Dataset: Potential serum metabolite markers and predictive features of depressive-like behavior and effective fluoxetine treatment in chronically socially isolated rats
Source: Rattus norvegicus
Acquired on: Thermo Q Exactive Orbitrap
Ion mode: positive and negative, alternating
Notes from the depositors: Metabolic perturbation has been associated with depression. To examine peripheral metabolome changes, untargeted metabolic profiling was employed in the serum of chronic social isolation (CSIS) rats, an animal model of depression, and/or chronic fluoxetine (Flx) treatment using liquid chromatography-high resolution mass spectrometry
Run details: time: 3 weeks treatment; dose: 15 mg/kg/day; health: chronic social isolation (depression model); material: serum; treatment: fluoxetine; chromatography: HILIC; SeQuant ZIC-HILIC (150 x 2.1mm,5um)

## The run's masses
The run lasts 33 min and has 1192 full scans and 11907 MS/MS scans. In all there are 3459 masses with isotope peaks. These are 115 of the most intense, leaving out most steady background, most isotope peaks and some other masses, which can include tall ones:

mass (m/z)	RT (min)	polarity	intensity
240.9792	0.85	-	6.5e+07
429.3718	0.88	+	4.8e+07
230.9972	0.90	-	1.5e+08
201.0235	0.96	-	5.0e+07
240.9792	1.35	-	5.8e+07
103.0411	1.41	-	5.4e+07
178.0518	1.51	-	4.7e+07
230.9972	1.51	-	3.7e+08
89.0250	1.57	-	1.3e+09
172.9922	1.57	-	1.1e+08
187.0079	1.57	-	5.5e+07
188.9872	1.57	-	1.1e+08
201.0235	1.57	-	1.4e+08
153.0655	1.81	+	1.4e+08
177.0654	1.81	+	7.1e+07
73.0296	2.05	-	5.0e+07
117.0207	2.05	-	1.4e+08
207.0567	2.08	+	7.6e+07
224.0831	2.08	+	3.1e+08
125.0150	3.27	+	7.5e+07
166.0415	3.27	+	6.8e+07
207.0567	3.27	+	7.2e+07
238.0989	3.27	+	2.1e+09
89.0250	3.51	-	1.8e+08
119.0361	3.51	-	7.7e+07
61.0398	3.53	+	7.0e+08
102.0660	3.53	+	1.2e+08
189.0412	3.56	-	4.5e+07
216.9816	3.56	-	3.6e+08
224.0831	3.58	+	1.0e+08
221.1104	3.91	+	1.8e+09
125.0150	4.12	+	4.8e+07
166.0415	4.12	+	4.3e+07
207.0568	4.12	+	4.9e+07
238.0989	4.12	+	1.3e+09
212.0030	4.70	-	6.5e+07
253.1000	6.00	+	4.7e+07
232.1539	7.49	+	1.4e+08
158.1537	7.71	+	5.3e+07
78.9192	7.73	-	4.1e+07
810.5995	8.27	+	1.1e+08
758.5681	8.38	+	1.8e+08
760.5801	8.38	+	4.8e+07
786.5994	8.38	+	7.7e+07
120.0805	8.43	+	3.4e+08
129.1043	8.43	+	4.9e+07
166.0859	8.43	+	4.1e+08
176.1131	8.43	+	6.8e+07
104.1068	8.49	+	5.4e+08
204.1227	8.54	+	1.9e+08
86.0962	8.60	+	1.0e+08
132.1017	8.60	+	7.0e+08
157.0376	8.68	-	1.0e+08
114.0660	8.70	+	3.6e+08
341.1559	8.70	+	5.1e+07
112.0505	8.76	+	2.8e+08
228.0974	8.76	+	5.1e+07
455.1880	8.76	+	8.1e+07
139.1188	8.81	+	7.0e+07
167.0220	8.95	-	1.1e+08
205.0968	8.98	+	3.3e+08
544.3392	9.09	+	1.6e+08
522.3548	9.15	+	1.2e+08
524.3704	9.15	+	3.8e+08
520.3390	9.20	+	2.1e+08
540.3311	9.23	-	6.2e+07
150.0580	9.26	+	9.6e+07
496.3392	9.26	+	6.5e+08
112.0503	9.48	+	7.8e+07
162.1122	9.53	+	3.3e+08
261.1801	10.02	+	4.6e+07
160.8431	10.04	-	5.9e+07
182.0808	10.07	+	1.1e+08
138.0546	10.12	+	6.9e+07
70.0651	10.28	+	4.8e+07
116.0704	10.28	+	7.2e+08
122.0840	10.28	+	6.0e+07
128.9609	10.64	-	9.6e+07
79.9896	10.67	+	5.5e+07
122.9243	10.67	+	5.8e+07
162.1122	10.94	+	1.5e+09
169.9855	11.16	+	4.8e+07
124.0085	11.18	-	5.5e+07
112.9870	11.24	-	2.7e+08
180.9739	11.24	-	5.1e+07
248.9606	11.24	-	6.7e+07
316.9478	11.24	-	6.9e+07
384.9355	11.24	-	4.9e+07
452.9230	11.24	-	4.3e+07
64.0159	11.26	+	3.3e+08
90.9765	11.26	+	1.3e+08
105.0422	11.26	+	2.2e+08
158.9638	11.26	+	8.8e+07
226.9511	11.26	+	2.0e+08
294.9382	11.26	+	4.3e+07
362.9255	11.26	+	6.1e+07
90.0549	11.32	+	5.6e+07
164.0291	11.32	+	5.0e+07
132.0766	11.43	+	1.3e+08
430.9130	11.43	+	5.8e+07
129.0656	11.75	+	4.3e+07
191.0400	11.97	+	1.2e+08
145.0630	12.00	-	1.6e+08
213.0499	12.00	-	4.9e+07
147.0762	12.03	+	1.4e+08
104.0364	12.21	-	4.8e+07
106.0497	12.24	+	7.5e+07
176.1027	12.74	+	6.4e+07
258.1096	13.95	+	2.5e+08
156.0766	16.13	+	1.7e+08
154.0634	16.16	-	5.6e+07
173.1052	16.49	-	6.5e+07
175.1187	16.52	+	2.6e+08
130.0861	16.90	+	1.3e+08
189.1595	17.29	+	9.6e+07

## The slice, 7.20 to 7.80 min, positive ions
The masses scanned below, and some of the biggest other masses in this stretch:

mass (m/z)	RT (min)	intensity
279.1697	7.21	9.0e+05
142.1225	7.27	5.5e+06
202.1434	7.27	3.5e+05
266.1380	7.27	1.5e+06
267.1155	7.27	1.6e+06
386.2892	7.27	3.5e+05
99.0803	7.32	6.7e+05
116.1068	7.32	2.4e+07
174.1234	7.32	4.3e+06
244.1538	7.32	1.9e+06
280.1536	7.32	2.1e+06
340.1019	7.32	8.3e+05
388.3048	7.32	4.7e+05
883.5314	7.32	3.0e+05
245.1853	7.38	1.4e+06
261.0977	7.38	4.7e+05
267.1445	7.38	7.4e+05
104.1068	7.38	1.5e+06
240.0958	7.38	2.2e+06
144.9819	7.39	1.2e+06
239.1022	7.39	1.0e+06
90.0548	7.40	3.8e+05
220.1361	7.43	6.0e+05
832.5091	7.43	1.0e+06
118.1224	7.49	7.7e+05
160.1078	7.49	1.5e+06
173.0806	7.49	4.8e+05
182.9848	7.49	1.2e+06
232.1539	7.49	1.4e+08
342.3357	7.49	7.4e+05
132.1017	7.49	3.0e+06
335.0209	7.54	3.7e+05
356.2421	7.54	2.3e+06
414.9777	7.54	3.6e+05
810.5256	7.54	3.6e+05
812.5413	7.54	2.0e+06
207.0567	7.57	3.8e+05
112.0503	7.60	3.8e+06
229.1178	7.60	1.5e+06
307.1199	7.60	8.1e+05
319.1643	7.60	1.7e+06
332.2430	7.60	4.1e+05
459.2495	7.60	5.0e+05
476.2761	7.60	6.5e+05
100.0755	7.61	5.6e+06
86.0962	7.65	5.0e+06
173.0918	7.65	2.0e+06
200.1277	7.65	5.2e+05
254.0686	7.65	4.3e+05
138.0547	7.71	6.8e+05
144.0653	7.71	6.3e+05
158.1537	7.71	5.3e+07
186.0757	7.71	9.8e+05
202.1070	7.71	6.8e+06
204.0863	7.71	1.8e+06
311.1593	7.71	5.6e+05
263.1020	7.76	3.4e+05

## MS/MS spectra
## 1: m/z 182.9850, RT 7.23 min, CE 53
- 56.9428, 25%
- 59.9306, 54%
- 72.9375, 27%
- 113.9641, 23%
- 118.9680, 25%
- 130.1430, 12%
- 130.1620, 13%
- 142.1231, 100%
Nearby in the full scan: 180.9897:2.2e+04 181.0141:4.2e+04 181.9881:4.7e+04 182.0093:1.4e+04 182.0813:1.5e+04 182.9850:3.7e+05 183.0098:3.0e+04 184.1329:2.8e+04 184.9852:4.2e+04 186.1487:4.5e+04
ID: Reads as inorganic or metal-containing ion. Confidence 0.80.

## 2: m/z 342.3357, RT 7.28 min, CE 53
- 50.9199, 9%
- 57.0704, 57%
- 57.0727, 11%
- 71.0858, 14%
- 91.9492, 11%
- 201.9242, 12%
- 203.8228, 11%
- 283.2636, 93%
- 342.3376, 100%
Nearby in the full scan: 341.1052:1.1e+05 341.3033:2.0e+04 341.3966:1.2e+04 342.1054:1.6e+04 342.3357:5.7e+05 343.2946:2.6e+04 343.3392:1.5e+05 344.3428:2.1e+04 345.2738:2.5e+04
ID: [M]+ of C21H44NO2; a weak lead is hexadecanoylcholine, CCCCCCCCCCCCCCCC(=O)OCC[N+](C)(C)C or something close to it. Confidence 0.52. Class: Organonitrogen compounds.
Peak formulas, by exact mass:
  57.0704 C4H9+
  71.0858 C5H11+
  283.2636 C18H35O2+ (C3H9N lost)
  342.3376 precursor
Chance of each structure for C21H44NO2 [M]+:
  0.40 hexadecanoylcholine, CCCCCCCCCCCCCCCC(=O)OCC[N+](C)(C)C
  0.60 not listed

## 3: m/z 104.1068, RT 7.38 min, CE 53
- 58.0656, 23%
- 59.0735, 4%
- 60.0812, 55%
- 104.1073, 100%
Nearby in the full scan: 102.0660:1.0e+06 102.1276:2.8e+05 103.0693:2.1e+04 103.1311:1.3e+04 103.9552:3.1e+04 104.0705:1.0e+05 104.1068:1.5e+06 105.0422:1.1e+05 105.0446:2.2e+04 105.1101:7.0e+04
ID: [M]+ of C5H14NO; a weak lead is Choline, C[N+](C)(C)CCO or something close to it. Confidence 0.62. Class: Organonitrogen compounds.
Peak formulas, by exact mass:
  58.0656 C3H8N+ (C2H6O lost)
  60.0812 C3H10N+ (C2H4O lost)
  104.1073 precursor
Chance of each structure for C5H14NO [M]+:
  0.47 Choline, C[N+](C)(C)CCO
  0.53 not listed

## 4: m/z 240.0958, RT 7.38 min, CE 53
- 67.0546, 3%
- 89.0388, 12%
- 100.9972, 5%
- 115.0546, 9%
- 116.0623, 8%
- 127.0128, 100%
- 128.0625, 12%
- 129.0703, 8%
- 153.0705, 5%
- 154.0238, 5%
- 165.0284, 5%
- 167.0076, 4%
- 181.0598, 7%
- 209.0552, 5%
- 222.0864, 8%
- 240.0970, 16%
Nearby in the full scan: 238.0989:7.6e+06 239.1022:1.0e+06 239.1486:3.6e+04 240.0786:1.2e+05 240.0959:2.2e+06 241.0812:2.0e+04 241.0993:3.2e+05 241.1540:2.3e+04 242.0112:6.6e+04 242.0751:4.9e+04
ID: The ion is C13H17ClNO+. What was isolated is the M+2 isotope of that ion.

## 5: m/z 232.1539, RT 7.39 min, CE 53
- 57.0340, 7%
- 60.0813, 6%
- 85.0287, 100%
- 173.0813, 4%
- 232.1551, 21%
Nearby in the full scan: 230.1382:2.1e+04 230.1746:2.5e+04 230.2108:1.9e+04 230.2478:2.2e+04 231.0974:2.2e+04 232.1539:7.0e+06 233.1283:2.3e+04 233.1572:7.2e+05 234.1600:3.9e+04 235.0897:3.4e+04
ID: CAR 4:0, C11H22NO4, [M]+ (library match). (acylcarnitine).
Peak formulas, by exact mass:
  57.0340 C3H5O+
  60.0813 C3H10N+
  85.0287 C4H5O2+
  173.0813 C8H13O4+ (C3H9N lost)
  232.1551 precursor

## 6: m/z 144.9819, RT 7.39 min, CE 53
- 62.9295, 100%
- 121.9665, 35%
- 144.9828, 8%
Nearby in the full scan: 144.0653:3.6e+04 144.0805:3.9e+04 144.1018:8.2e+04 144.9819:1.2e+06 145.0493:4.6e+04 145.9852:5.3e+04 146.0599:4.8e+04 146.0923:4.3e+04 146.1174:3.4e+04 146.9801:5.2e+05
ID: Reads as inorganic or metal-containing ion. Confidence 0.80.

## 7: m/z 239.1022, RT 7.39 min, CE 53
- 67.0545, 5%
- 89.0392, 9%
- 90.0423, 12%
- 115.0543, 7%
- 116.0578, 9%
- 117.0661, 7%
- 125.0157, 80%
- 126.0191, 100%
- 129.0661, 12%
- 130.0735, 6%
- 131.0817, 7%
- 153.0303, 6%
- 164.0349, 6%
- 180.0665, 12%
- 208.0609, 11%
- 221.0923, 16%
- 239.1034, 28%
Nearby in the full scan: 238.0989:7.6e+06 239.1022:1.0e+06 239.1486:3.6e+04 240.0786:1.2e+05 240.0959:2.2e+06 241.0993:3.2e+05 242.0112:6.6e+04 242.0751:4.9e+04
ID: The ion is C13H17ClNO+. What was isolated is the M+1 isotope of that ion.

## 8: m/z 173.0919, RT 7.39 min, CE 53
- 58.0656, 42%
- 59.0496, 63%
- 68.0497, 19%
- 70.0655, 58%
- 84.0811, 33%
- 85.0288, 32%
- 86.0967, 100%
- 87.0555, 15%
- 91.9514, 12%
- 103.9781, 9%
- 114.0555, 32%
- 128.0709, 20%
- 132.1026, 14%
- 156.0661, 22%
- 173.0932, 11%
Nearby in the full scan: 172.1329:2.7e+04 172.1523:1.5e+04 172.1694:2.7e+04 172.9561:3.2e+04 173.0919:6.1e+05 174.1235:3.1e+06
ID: [M+H]+ of C7H12N2O3; best candidate, uncertain: prop-2-enyl (2S)-2,4-diamino-4-oxobutanoate, C=CCOC(=O)C(N)CC(N)=O. Confidence 0.54.
Peak formulas, by exact mass:
  58.0656 C3H8N+
  59.0496 C3H7O+
  68.0497 C4H6N+
  70.0655 C4H8N+
  84.0811 C5H10N+ (C2H3NO3 lost)
  85.0288 C4H5O2+ (C3H8N2O lost)
  86.0967 C5H12N+ (C2HNO3 lost)
  87.0555 C3H7N2O+ (C4H6O2 lost)
  114.0555 C5H8NO2+ (C2H5NO lost)
  128.0709 C6H10NO2+ (CH3NO lost)
  156.0661 C7H10NO3+ (NH3 lost)
  173.0932 precursor
Chance of each structure for C7H12N2O3 [M+H]+:
  0.54 prop-2-enyl (2S)-2,4-diamino-4-oxobutanoate, C=CCOC(=O)C(N)CC(N)=O
  0.04 4-amino-4-oxo-2-(prop-2-enylamino)butanoic acid, C=CCNC(CC(N)=O)C(=O)O
  0.42 not listed

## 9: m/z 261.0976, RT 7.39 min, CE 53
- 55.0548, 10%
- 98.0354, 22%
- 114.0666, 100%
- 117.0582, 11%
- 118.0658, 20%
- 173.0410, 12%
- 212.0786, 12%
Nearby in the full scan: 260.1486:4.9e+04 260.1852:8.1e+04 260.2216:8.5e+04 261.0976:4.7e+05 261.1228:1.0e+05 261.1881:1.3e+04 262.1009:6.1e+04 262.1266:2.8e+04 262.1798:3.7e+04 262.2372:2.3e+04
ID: Likely formula C12H12N4O3 ([M+H]+, ion C12H13N4O3+). A better scan would help confirm this. Confidence 0.77.
Peak formulas, by exact mass:
  55.0548 C4H7+
  98.0354 C3H4N3O+
  114.0666 C4H8N3O+
  117.0582 C8H7N+•
  118.0658 C8H8N+
Chance of each structure for C12H12N4O3 [M+H]+:
  0.12 Cn1c(N)nc(O)c1C1(O)C(=O)Nc2ccccc21
  0.88 not listed

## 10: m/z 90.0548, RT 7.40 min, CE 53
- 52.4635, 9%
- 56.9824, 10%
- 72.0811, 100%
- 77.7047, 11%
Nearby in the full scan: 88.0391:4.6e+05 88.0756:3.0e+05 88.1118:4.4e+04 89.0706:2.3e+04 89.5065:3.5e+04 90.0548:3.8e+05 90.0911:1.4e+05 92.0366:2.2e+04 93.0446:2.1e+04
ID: The ion is C3H8NO2+. A better scan would help confirm this. Much of the strong signal is not assigned to this ion.

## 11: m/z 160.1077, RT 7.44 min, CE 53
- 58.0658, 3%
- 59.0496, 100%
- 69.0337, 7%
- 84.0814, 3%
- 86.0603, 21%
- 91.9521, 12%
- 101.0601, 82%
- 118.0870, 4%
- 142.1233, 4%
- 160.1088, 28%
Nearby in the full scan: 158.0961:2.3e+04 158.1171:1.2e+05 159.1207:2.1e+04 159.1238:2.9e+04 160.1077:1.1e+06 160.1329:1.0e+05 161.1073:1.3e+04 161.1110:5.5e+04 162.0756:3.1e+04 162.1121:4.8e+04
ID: Likely formula C6H13N3O2 ([M+H]+, ion C6H14N3O2+). Confidence 0.99. Class: Carboxylic acids and derivatives.
Peak formulas, by exact mass:
  59.0496 C3H7O+
  69.0337 C4H5O+ (C2H9N3O lost)
  86.0603 C4H8NO+ (C2H6N2O lost)
  101.0601 C5H9O2+ (CH5N3 lost)
  160.1088 precursor
Chance of each structure for C6H13N3O2 [M+H]+:
  0.49 Guanidinobutyric acid methyl ester, COC(=O)CCCNC(=N)N
  0.51 not listed

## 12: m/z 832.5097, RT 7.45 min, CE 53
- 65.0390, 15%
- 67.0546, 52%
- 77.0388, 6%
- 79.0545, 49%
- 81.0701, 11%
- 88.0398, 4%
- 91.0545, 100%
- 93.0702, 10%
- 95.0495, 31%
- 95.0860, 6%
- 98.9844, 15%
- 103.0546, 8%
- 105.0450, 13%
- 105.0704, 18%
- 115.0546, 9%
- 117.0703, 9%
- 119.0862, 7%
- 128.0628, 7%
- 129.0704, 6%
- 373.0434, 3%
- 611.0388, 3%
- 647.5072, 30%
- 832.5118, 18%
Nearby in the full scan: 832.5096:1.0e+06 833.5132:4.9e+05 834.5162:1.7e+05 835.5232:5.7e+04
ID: phosphatidylserine; PS 40:8; C46H74NO10P; [M+H]+. Sum composition; the individual chains are not resolved.
Peak formulas, by exact mass:
  65.0390 C5H5+
  67.0546 C5H7+
  77.0388 C6H5+
  79.0545 C6H7+
  81.0701 C6H9+
  88.0398 C3H6NO2+
  91.0545 C7H7+
  93.0702 C7H9+
  95.0495 C6H7O+
  95.0860 C7H11+
  98.9844 H4O4P+
  103.0546 C8H7+
  105.0704 C8H9+
  115.0546 C9H7+
  117.0703 C9H9+
  119.0862 C9H11+
  129.0704 C10H9+
  647.5072 C43H67O4+
  832.5118 precursor

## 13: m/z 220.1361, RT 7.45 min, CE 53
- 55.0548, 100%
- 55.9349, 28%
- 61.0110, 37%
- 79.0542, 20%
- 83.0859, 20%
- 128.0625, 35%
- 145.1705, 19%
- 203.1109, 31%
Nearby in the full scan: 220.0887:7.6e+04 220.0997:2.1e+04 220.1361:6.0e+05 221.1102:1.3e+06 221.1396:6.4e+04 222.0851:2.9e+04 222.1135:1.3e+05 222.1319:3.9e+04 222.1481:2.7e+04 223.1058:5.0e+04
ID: Tentative composition C10H22NO2S+. Confidence 0.82.
Peak formulas, by exact mass:
  55.0548 C4H7+
  61.0110 C2H5S+
  79.0542 C6H7+
  83.0859 C6H11+
  203.1109 C10H19O2S+ (NH3 lost)
Chance of each structure for C10H21NO2S [M+H]+:
  0.11 (9-amino-9-oxononyl)-methyl-oxidosulfanium, C[S+]([O-])CCCCCCCCC(N)=O
  0.89 not listed

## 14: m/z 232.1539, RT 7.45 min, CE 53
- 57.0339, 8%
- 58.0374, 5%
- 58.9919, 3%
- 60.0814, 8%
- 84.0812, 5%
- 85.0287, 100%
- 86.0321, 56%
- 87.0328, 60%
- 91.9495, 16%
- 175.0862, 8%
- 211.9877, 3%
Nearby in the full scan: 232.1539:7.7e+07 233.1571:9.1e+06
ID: The ion is C11H22NO4+.

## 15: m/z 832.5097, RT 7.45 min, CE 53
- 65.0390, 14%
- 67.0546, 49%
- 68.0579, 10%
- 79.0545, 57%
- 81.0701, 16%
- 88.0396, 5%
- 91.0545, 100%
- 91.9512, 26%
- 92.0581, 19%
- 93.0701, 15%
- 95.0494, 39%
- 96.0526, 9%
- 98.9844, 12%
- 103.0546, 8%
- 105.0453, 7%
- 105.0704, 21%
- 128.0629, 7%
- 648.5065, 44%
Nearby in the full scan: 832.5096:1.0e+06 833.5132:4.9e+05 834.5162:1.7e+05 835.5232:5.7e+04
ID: Unknown.

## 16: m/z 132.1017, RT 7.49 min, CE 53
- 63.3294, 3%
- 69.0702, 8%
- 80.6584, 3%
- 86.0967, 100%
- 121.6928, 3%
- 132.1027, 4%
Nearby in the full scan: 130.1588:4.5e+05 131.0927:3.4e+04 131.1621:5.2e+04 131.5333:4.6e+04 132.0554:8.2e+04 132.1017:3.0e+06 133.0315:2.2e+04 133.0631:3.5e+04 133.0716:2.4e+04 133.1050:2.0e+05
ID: [M+H]+ of C6H13NO2; a weak lead is Isoleucine, CCC(C)C(N)C(=O)O or something close to it. Confidence 0.53. Class: Carboxylic acids and derivatives.
Peak formulas, by exact mass:
  69.0702 C5H9+ (CH5NO2 lost)
  86.0967 C5H12N+ (CH2O2 lost)
  132.1027 precursor
Chance of each structure for C6H13NO2 [M+H]+:
  0.26 Isoleucine, CCC(C)C(N)C(=O)O
  0.09 Leucine, CC(C)CC(N)C(=O)O
  0.03 Norleucine, CCCCC(N)C(=O)O
  0.62 not listed

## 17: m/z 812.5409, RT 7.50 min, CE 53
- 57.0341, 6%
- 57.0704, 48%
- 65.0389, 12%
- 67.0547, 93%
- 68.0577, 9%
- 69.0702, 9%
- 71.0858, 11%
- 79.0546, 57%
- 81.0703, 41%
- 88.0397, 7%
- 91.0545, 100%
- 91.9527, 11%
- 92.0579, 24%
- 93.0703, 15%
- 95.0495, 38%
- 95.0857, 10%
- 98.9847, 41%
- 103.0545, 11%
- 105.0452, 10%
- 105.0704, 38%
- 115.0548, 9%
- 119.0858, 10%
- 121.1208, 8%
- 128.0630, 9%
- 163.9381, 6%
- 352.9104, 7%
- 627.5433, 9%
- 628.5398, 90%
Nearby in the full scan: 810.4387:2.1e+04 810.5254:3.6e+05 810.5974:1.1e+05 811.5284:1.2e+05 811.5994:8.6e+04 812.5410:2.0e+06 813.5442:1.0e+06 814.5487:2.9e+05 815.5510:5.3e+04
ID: Unknown.

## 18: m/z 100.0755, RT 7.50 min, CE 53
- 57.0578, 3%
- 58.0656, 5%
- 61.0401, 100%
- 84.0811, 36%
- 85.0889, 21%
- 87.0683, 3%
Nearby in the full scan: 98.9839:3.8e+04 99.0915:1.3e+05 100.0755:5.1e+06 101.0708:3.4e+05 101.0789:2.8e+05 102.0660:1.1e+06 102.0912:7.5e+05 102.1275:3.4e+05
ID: Tentative composition C5H10NO+. Much of the strong signal is not assigned to this ion.

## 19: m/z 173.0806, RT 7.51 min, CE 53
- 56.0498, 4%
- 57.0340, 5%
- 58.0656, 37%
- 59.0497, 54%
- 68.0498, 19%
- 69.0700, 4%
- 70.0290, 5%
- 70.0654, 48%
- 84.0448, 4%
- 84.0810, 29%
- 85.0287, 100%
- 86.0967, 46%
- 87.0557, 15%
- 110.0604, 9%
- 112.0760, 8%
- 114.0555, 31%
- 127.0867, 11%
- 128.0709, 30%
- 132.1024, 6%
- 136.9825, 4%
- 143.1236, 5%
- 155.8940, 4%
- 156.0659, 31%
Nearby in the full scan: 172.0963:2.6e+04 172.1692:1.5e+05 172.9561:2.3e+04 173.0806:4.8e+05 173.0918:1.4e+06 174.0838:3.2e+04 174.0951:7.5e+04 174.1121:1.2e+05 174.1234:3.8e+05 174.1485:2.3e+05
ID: Unknown. The spectrum may be mixed.

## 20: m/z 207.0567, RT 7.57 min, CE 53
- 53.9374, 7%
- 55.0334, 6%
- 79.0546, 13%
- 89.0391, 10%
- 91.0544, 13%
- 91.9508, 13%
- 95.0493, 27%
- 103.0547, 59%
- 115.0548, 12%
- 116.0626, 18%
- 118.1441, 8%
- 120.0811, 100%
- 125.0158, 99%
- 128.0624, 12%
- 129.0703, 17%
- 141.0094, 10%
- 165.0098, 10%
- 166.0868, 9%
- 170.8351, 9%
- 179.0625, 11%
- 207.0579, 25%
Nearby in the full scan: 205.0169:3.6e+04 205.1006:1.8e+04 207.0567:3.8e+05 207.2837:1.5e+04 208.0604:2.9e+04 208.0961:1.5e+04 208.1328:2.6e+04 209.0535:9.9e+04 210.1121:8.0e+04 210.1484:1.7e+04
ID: Mass differences fit CO to 179.0625.

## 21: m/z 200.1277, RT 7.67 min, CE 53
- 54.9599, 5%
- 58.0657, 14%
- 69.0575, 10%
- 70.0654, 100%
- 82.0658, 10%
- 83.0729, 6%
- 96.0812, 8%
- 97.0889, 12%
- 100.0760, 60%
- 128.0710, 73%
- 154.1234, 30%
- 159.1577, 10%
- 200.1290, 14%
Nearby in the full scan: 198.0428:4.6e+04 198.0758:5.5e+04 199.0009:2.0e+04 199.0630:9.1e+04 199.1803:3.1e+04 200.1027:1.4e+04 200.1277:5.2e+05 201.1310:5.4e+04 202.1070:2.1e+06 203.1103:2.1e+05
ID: Likely formula C10H17NO3 ([M+H]+, ion C10H18NO3+). Confidence 0.95. Class: Carboxylic acids and derivatives.
Peak formulas, by exact mass:
  58.0657 C3H8N+
  70.0654 C4H8N+
  82.0658 C5H8N+
  96.0812 C6H10N+
  100.0760 C5H10NO+
  128.0710 C6H10NO2+ (C4H8O lost)
  154.1234 C9H16NO+ (CH2O2 lost)
  200.1290 precursor

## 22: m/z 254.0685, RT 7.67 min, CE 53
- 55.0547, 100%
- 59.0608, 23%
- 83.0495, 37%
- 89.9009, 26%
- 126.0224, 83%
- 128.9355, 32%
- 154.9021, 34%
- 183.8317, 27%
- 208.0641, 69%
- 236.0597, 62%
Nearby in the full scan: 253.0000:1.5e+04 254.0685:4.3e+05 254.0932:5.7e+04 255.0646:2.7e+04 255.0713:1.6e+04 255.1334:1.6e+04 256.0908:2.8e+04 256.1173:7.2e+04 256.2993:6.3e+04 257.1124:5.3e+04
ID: The ion is C8H16NO6S+. Confidence 0.94.
Peak formulas, by exact mass:
  55.0547 C4H7+
  83.0495 C5H7O+
  126.0224 C2H8NO3S+
  208.0641 C7H14NO4S+ (CH2O2 lost)
  236.0597 C8H14NO5S+ (H2O lost)
Chance of each structure for C8H15NO6S [M+H]+:
  0.06 CC(CC(=O)O)CC(=O)NCCS(=O)(=O)O (in silico)
  0.03 CC(C)(CC(=O)O)C(=O)NCCS(=O)(=O)O (in silico)
  0.03 O=C(O)CCCCC(=O)NCCS(=O)(=O)O (in silico)
  0.88 not listed

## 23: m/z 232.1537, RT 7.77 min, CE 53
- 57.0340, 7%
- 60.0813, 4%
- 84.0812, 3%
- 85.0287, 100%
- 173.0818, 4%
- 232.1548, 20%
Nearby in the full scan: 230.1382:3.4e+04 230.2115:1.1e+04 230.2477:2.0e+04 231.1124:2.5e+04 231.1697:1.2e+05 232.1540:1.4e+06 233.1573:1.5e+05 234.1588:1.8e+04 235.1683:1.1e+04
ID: The ion is C11H22NO4+. Confidence 1.00. Class: Fatty Acyls.
Peak formulas, by exact mass:
  57.0340 C3H5O+
  60.0813 C3H10N+
  85.0287 C4H5O2+
  232.1548 precursor

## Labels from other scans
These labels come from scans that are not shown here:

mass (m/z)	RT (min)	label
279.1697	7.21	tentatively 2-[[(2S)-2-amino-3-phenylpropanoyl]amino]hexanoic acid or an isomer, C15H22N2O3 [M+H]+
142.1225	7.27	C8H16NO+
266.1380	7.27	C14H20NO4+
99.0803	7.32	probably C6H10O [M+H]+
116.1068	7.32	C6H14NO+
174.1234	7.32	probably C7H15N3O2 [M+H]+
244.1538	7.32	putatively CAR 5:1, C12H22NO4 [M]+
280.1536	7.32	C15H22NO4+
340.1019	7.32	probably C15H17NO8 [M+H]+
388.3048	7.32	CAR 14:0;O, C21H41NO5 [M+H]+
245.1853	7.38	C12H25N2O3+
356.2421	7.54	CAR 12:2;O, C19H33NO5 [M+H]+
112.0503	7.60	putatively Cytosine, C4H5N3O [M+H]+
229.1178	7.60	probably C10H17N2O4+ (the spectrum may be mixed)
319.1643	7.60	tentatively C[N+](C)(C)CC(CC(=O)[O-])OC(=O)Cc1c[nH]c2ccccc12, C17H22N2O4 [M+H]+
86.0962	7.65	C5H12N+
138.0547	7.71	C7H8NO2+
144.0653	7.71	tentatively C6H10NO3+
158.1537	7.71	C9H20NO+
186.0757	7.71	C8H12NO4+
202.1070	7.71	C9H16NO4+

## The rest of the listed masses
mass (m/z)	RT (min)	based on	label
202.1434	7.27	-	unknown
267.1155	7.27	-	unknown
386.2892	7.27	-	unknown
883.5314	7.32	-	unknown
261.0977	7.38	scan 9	probably C12H12N4O3 [M+H]+
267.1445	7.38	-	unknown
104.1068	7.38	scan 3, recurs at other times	tentatively Choline or an isomer, C5H14NO [M]+ (perhaps background, or a peak's tail)
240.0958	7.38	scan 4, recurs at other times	perhaps an isotope peak of C13H17ClNO+ (perhaps background, or a peak's tail)
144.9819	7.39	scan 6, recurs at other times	probably an inorganic or metal-containing ion (perhaps background, or a peak's tail)
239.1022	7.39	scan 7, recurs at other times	perhaps an isotope peak of C13H17ClNO+ (perhaps background, or a peak's tail)
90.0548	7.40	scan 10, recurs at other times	probably C3H8NO2+ (the spectrum may be mixed) (perhaps background, or a peak's tail)
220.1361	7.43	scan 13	tentatively C10H22NO2S+
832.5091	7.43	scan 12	PS 40:8, C46H74NO10P [M+H]+
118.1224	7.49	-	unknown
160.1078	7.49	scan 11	probably C6H13N3O2 [M+H]+
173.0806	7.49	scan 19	unknown
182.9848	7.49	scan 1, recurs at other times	probably an inorganic or metal-containing ion (perhaps background, or a peak's tail)
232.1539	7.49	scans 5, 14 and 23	putatively CAR 4:0, C11H22NO4 [M]+
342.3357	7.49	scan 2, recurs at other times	tentatively hexadecanoylcholine or an isomer, C21H44NO2 [M]+ (perhaps background, or a peak's tail)
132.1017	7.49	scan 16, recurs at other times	tentatively Isoleucine or an isomer, C6H13NO2 [M+H]+ (perhaps background, or a peak's tail)
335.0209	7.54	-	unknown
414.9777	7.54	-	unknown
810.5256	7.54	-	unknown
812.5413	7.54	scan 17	unknown
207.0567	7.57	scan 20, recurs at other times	unknown (perhaps background, or a peak's tail)
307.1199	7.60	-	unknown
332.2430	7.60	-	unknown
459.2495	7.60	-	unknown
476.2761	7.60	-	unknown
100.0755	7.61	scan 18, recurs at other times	tentatively C5H10NO+ (the spectrum may be mixed) (perhaps background, or a peak's tail)
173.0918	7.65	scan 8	tentatively prop-2-enyl (2S)-2,4-diamino-4-oxobutanoate, C7H12N2O3 [M+H]+
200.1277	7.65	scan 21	probably C10H17NO3 [M+H]+
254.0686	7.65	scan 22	C8H16NO6S+
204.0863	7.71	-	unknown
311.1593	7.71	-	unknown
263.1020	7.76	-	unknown